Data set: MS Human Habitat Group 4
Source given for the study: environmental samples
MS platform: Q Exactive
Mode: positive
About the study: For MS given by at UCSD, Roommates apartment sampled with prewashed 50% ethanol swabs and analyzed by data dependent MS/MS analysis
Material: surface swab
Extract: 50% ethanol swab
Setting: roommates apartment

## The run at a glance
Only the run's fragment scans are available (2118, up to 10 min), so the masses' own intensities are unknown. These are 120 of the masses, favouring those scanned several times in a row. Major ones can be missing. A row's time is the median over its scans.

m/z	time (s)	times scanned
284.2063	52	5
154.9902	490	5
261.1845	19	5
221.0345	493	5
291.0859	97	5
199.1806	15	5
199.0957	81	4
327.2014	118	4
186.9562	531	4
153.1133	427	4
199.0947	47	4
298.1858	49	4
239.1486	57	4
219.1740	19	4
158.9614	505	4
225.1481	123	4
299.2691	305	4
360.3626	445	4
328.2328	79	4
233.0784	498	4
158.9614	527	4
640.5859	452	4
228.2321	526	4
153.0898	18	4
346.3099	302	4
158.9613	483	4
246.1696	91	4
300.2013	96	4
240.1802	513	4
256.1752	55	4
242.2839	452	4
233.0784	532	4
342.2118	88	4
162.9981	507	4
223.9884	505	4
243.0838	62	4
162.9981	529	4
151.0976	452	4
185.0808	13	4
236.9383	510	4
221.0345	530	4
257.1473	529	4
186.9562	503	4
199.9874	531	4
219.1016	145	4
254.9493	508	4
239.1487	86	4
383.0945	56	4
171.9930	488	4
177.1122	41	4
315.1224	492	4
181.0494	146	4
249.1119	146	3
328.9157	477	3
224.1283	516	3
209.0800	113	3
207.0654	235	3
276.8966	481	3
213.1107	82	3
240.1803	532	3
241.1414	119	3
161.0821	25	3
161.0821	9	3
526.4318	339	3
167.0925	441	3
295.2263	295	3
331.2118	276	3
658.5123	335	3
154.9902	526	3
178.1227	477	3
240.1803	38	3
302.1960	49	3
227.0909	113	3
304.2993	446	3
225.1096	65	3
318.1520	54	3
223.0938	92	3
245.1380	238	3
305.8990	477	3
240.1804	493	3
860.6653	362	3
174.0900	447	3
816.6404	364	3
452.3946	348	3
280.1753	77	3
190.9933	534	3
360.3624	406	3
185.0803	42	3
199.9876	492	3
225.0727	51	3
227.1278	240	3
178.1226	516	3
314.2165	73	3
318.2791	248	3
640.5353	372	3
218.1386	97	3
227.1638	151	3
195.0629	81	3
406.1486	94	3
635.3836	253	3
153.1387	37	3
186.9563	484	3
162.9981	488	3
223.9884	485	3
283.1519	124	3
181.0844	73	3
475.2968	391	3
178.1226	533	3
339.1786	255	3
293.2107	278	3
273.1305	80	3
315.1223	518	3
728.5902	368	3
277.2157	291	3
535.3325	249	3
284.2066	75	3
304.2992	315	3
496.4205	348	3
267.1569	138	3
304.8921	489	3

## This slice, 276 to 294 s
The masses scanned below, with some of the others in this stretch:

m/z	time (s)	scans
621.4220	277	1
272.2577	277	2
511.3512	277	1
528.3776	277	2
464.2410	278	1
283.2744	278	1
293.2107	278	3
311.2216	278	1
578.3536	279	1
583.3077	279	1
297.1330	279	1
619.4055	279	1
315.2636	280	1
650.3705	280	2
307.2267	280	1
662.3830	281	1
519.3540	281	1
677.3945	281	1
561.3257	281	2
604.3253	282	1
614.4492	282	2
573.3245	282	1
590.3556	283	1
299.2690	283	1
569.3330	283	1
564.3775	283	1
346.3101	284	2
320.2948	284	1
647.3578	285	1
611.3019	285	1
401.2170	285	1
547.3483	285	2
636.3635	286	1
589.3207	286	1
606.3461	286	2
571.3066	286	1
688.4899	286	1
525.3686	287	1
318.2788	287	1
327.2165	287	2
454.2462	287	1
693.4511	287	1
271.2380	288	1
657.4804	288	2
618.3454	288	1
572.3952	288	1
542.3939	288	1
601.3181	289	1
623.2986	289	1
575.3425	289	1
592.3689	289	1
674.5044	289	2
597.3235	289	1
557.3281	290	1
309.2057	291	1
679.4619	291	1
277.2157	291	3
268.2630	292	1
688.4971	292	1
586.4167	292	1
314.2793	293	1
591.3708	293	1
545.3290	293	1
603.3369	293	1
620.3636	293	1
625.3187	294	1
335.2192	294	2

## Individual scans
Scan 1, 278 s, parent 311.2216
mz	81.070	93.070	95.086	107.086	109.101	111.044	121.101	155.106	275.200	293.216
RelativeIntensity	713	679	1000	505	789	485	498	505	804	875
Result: Composition C18H31O4+; not identified further. Class: Fatty Acyls.
Peaks: 81.070 C6H9+; 93.070 C7H9+; 95.086 C7H11+; 107.086 C8H11+; 109.101 C8H13+; 111.044 C6H7O2+; 121.101 C9H13+; 155.106 C9H15O2+; 275.200 C18H27O2+

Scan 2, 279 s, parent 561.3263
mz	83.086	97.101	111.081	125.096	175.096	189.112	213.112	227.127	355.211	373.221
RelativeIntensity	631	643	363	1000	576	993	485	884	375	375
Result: Ion formula probably C28H49O11+.
Peaks: 83.086 C6H11+; 97.101 C7H13+; 111.081 C7H11O+; 125.096 C8H13O+; 175.096 C8H15O4+; 189.112 C9H17O4+; 213.112 C11H17O4+; 227.127 C12H19O4+; 355.211 C19H31O6+; 373.221 C19H33O7+

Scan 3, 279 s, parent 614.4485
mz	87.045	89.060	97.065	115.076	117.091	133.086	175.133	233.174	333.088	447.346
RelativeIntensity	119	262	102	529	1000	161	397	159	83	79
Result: Small ions: 117.091 C6H13O2+, 115.076 C6H11O2+, 97.065 C6H9O+, 89.060 C4H9O2+, 87.045 C4H7O2+.

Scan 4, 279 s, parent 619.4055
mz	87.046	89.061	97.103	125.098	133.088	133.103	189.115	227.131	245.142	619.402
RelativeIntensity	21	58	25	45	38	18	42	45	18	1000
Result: Not annotated.

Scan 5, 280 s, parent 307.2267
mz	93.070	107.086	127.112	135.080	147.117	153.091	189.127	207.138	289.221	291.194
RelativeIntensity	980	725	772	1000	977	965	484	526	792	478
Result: C19H31O3+; most likely C19H30O3 as [M+H]+. No structure assigned.
Peaks: 93.070 C7H9+; 107.086 C8H11+; 127.112 C8H15O+; 135.080 C9H11O+; 147.117 C11H15+; 153.091 C9H13O2+; 189.127 C13H17O+; 207.138 C13H19O2+; 291.194 C18H27O3+

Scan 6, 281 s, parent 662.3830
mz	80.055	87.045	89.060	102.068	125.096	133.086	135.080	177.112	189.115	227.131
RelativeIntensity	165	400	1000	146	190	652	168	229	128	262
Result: Small ions: 89.060 C4H9O2+, 87.045 C4H7O2+.

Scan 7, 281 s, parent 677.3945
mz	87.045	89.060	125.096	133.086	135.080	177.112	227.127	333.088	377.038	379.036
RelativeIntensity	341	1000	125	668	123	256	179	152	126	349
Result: Small ions: 89.060 C4H9O2+, 87.045 C4H7O2+.

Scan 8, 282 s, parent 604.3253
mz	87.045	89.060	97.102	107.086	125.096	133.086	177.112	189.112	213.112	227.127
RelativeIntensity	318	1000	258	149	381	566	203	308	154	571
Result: Small ions: 125.096 C8H13O+, 107.086 C8H11+, 97.102 C7H13+, 89.060 C4H9O2+, 87.045 C4H7O2+. Formula candidates: C29H51NO10P+, score 0.36.

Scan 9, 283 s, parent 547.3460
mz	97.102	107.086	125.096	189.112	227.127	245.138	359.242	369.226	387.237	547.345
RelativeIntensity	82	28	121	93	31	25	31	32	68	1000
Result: Formula candidates: C28H51O10+, score 0.88. The first would be C28H50O10 as [M+H]+. Under C28H51O10+: fragments: 387.237 C20H35O7+, 369.226 C20H33O6+, 359.242 C19H35O6+, 245.138 C12H21O5+, 227.127 C12H19O4+, 189.112 C9H17O4+, 125.096 C8H13O+, 107.086 C8H11+, 97.102 C7H13+.

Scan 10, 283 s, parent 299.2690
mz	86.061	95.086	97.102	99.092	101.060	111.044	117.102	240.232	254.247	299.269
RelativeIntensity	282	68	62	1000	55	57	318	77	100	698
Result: Ion formula probably C17H35N2O2+.
Peaks: 86.061 C4H8NO+; 95.086 C7H11+; 97.102 C7H13+; 99.092 C5H11N2+; 101.060 C5H9O2+; 111.044 C6H7O2+; 117.102 C5H13N2O+; 240.232 C15H30NO+; 254.247 C16H32NO+; 299.269 precursor

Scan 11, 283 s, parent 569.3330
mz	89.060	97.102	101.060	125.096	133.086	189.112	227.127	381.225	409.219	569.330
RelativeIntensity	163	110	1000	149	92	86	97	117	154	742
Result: Small ions: 101.060 C5H9O2+, 97.102 C7H13+, 89.060 C4H9O2+.

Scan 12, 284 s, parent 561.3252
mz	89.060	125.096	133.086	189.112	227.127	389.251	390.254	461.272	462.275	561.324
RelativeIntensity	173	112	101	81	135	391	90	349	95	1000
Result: Small ions: 125.096 C8H13O+, 89.060 C4H9O2+.

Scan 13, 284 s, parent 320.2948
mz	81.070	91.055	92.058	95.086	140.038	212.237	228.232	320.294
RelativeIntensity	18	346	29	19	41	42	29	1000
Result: C21H38NO+; most likely C21H38NO as [M]+. No structure assigned. Class: Benzene and substituted derivatives.
Peaks: 81.070 C6H9+; 91.055 C7H7+; 95.086 C7H11+; 212.237 C14H30N+; 228.232 C14H30NO+; 320.294 precursor
Chance of each structure for C21H38NO [M]+: benzyl-(2-hydroxydodecyl)-dimethylazanium, CCCCCCCCCCC(O)C[N+](C)(C)Cc1ccccc1: 41%; other: 59%

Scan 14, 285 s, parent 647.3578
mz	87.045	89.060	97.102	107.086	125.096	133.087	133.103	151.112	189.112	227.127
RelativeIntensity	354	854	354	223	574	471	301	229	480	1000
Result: Small ions: 125.096 C8H13O+, 107.086 C8H11+, 97.102 C7H13+, 89.060 C4H9O2+, 87.045 C4H7O2+.

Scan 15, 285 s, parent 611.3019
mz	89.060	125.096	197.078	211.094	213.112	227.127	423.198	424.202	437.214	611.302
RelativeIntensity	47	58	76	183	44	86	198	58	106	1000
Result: Ion formula probably C29H48NaO12+.
Peaks: 89.060 C4H9O2+; 125.096 C8H13O+; 197.078 C8H14NaO4+; 211.094 C9H16NaO4+; 213.112 C11H17O4+; 227.127 C12H19O4+; 423.198 C20H32NaO8+; 437.214 C21H34NaO8+; 611.302 precursor

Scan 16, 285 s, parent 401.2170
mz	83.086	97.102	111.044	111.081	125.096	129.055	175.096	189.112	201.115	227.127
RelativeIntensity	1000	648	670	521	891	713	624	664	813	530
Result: The ion at 201.115 would be the monomer if this is a proton-bound dimer. Small ions: 111.081 C7H11O+, 111.044 C6H7O2+, 97.102 C7H13+, 83.086 C6H11+.

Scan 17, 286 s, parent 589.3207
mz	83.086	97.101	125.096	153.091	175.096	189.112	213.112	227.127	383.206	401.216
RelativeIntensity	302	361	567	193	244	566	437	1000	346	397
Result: Ion formula probably C29H49O12+.
Peaks: 83.086 C6H11+; 97.101 C7H13+; 125.096 C8H13O+; 153.091 C9H13O2+; 175.096 C8H15O4+; 189.112 C9H17O4+; 213.112 C11H17O4+; 227.127 C12H19O4+; 383.206 C20H31O7+; 401.216 C20H33O8+

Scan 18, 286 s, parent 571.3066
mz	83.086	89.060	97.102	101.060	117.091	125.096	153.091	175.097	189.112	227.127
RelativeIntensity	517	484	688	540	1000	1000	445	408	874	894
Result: Small ions: 117.091 C6H13O2+, 101.060 C5H9O2+, 97.102 C7H13+, 89.060 C4H9O2+, 83.086 C6H11+. Formula candidates: C24H47N2O13+, score 0.26.

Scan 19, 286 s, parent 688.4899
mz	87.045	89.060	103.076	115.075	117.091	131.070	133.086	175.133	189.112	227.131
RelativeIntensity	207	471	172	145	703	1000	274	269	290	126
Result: Formula candidates: C37H71NO8P+, score 0.83. The first would be C37H70NO8P as [M+H]+. Under C37H71NO8P+: assigned ions: 189.112 C9H17O4+, 175.133 C9H19O3+, 131.070 C6H11O3+, 117.091 C6H13O2+, 115.075 C6H11O2+, 103.076 C5H11O2+, 87.045 C4H7O2+.

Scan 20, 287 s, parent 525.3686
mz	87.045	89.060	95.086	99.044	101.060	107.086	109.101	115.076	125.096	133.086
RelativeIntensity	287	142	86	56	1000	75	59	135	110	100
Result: Small ions: 115.076 C6H11O2+, 109.101 C8H13+, 107.086 C8H11+, 101.060 C5H9O2+, 99.044 C5H7O2+, 95.086 C7H11+, 89.060 C4H9O2+, 87.045 C4H7O2+.

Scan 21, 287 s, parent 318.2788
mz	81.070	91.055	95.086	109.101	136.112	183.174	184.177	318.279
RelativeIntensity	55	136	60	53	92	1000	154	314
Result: Composition C21H36NO+; not identified further.
Peaks: 81.070 C6H9+; 91.055 C7H7+; 95.086 C7H11+; 109.101 C8H13+; 136.112 C9H14N+; 183.174 C12H23O+; 318.279 precursor

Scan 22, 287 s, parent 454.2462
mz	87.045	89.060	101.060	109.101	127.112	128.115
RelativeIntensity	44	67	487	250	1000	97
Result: Formula candidates: C20H40NO8S+, score 0.69. Under C20H40NO8S+: assigned product ions: 127.112 C8H15O+, 109.101 C8H13+, 101.060 C5H9O2+, 89.060 C4H9O2+, 87.045 C4H7O2+.

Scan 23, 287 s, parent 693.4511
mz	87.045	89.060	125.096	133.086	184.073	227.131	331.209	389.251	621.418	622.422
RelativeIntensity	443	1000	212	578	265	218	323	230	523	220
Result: Small ions: 89.060 C4H9O2+, 87.045 C4H7O2+.

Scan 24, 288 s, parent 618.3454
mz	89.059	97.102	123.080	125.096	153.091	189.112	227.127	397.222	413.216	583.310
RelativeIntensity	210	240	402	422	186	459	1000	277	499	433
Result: Precursor loses H2O + NH3 to 583.310. Small ions: 97.102 C7H13+, 89.059 C4H9O2+.

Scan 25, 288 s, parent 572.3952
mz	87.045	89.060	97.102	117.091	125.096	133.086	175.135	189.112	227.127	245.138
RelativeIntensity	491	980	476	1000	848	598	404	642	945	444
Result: Small ions: 117.091 C6H13O2+, 97.102 C7H13+, 89.060 C4H9O2+, 87.045 C4H7O2+.

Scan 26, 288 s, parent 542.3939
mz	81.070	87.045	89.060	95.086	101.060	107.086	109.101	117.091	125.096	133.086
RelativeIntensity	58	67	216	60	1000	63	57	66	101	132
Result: Small ions: 117.091 C6H13O2+, 109.101 C8H13+, 107.086 C8H11+, 101.060 C5H9O2+, 95.086 C7H11+, 89.060 C4H9O2+, 87.045 C4H7O2+, 81.070 C6H9+.

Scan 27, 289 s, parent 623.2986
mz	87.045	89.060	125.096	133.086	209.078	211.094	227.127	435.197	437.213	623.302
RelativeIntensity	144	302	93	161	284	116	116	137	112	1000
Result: Small ions: 125.096 C8H13O+, 89.060 C4H9O2+, 87.045 C4H7O2+.

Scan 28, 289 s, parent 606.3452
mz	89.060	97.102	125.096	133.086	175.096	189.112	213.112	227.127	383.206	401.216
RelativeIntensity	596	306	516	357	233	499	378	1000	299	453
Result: Ion formula probably C29H52NO12+.
Peaks: 89.060 C4H9O2+; 97.102 C7H13+; 125.096 C8H13O+; 175.096 C8H15O4+; 189.112 C9H17O4+; 213.112 C11H17O4+; 227.127 C12H19O4+; 383.206 C20H31O7+; 401.216 C20H33O8+

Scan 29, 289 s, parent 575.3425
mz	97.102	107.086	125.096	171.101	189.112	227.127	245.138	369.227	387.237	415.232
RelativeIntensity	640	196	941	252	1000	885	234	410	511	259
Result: Ion formula probably C29H51O11+.
Peaks: 97.102 C7H13+; 107.086 C8H11+; 125.096 C8H13O+; 171.101 C9H15O3+; 189.112 C9H17O4+; 227.127 C12H19O4+; 245.138 C12H21O5+; 369.227 C20H33O6+; 387.237 C20H35O7+; 415.232 C21H35O8+

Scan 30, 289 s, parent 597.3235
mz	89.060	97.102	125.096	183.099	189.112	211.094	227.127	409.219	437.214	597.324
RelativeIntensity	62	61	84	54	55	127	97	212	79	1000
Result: Ion formula probably C29H50NaO11+.
Peaks: 89.060 C4H9O2+; 97.102 C7H13+; 125.096 C8H13O+; 183.099 C8H16NaO3+; 189.112 C9H17O4+; 211.094 C9H16NaO4+; 227.127 C12H19O4+; 409.219 C20H34NaO7+; 437.214 C21H34NaO8+; 597.324 precursor

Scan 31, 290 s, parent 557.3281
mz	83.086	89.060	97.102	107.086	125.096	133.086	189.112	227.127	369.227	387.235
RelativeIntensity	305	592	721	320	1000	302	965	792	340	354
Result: Ion formula probably C29H49O10+. Another ion of the same compound would help confirm this.
Peaks: 83.086 C6H11+; 89.060 C4H9O2+; 97.102 C7H13+; 107.086 C8H11+; 125.096 C8H13O+; 189.112 C9H17O4+; 227.127 C12H19O4+; 369.227 C20H33O6+

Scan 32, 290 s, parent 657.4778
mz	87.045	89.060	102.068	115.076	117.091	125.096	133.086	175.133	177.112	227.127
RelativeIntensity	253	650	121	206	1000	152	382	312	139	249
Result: Ion formula probably C33H69O12+. Another ion of the same compound would help confirm this.
Peaks: 87.045 C4H7O2+; 89.060 C4H9O2+; 115.076 C6H11O2+; 117.091 C6H13O2+; 125.096 C8H13O+; 175.133 C9H19O3+; 177.112 C8H17O4+; 227.127 C12H19O4+

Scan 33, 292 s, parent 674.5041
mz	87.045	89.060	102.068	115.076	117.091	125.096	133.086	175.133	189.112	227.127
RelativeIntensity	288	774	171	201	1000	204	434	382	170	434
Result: [M+NH4]+ of C33H68O12; best candidate, uncertain: PPG (11), CC(O)COC(C)COC(C)COC(C)COC(C)COC(C)COC(C)COC(C)COC(C)COC(C)COC(C)CO. Class: Organooxygen compounds.
Peaks: 87.045 C4H7O2+; 89.060 C4H9O2+; 115.076 C6H11O2+; 117.091 C6H13O2+; 125.096 C8H13O+; 175.133 C9H19O3+; 189.112 C9H17O4+; 227.127 C12H19O4+
Chance of each structure for C33H68O12 [M+NH4]+: PPG (11), CC(O)COC(C)COC(C)COC(C)COC(C)COC(C)COC(C)COC(C)COC(C)COC(C)COC(C)CO: 50%; other: 50%

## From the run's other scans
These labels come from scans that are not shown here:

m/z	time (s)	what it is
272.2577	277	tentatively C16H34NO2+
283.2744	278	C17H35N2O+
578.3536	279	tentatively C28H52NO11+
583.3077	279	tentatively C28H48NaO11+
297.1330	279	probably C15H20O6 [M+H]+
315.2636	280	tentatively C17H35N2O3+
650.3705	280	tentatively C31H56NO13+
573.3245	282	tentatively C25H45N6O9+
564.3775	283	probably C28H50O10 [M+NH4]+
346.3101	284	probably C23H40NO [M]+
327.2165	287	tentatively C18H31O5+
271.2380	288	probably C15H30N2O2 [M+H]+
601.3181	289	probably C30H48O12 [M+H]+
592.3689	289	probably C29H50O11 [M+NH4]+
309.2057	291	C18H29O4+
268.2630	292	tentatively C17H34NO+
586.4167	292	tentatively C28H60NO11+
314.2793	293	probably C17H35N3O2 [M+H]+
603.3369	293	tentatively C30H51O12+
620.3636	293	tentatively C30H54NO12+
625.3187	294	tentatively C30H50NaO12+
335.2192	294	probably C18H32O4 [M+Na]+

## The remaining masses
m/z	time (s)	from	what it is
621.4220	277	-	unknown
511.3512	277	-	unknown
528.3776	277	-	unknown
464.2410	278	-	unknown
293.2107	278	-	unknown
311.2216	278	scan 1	C18H31O4+
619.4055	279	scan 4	unknown
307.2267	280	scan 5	probably C19H30O3 [M+H]+
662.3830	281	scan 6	unknown
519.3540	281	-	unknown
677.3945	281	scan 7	unknown
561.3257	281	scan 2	tentatively C28H49O11+
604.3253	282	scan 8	unknown
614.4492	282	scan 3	unknown
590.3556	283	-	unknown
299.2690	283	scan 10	tentatively C17H35N2O2+
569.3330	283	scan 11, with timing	probably [M+Na]+ of the molecule that gives 564.3775 (C28H50O10)
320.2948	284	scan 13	probably C21H38NO [M]+
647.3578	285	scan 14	unknown
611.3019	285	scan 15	tentatively C29H48NaO12+
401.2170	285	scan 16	unknown
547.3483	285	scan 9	unknown
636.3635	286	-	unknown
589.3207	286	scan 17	tentatively C29H49O12+
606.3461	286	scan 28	tentatively C29H52NO12+
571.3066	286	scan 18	unknown
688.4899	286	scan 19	unknown
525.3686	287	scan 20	unknown
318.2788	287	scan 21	C21H36NO+
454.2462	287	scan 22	unknown
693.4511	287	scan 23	unknown
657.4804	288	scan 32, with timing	probably [M+H]+ of the molecule that gives 674.5044 (tentatively PPG (11)), usually a lab contaminant
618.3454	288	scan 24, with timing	probably [M+NH4]+ of the molecule that gives 601.3181 (C30H48O12)
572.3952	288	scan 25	unknown
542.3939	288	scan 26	unknown
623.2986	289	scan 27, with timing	probably [M+Na]+ of the molecule that gives 601.3181 (C30H48O12)
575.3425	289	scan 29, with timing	probably [M+H]+ of the molecule that gives 592.3689 (C29H50O11)
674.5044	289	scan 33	tentatively PPG (11), C33H68O12 [M+NH4]+, usually a lab contaminant
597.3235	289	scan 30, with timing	probably [M+Na]+ of the molecule that gives 592.3689 (C29H50O11)
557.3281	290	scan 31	tentatively C29H49O10+
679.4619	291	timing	probably [M+Na]+ of the molecule that gives 674.5044 (tentatively PPG (11)), usually a lab contaminant
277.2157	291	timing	probably [M+H-2H2O]+ of the molecule that gives 335.2192 (C18H32O4)
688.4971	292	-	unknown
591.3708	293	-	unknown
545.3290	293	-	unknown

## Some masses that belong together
- At 283 s, 2 masses probably come from one molecule, C28H50O10: 564.3775 [M+NH4]+ and 569.3330 [M+Na]+.
- At 289 s, 3 masses probably come from one molecule, C30H48O12: 601.3181 [M+H]+, 623.2986 [M+Na]+ and 618.3454 [M+NH4]+.
- At 289 s, 3 masses probably come from one molecule, C29H50O11: 592.3689 [M+NH4]+, 575.3425 [M+H]+ and 597.3235 [M+Na]+.
- At 289 s, 3 masses probably come from one molecule, tentatively PPG (11) (C33H68O12), usually a lab contaminant: 674.5044 [M+NH4]+, 657.4804 [M+H]+ and 679.4619 [M+Na]+.
- At 294 s, 2 masses probably come from one molecule, C18H32O4: 335.2192 [M+Na]+ and 277.2157 [M+H-2H2O]+.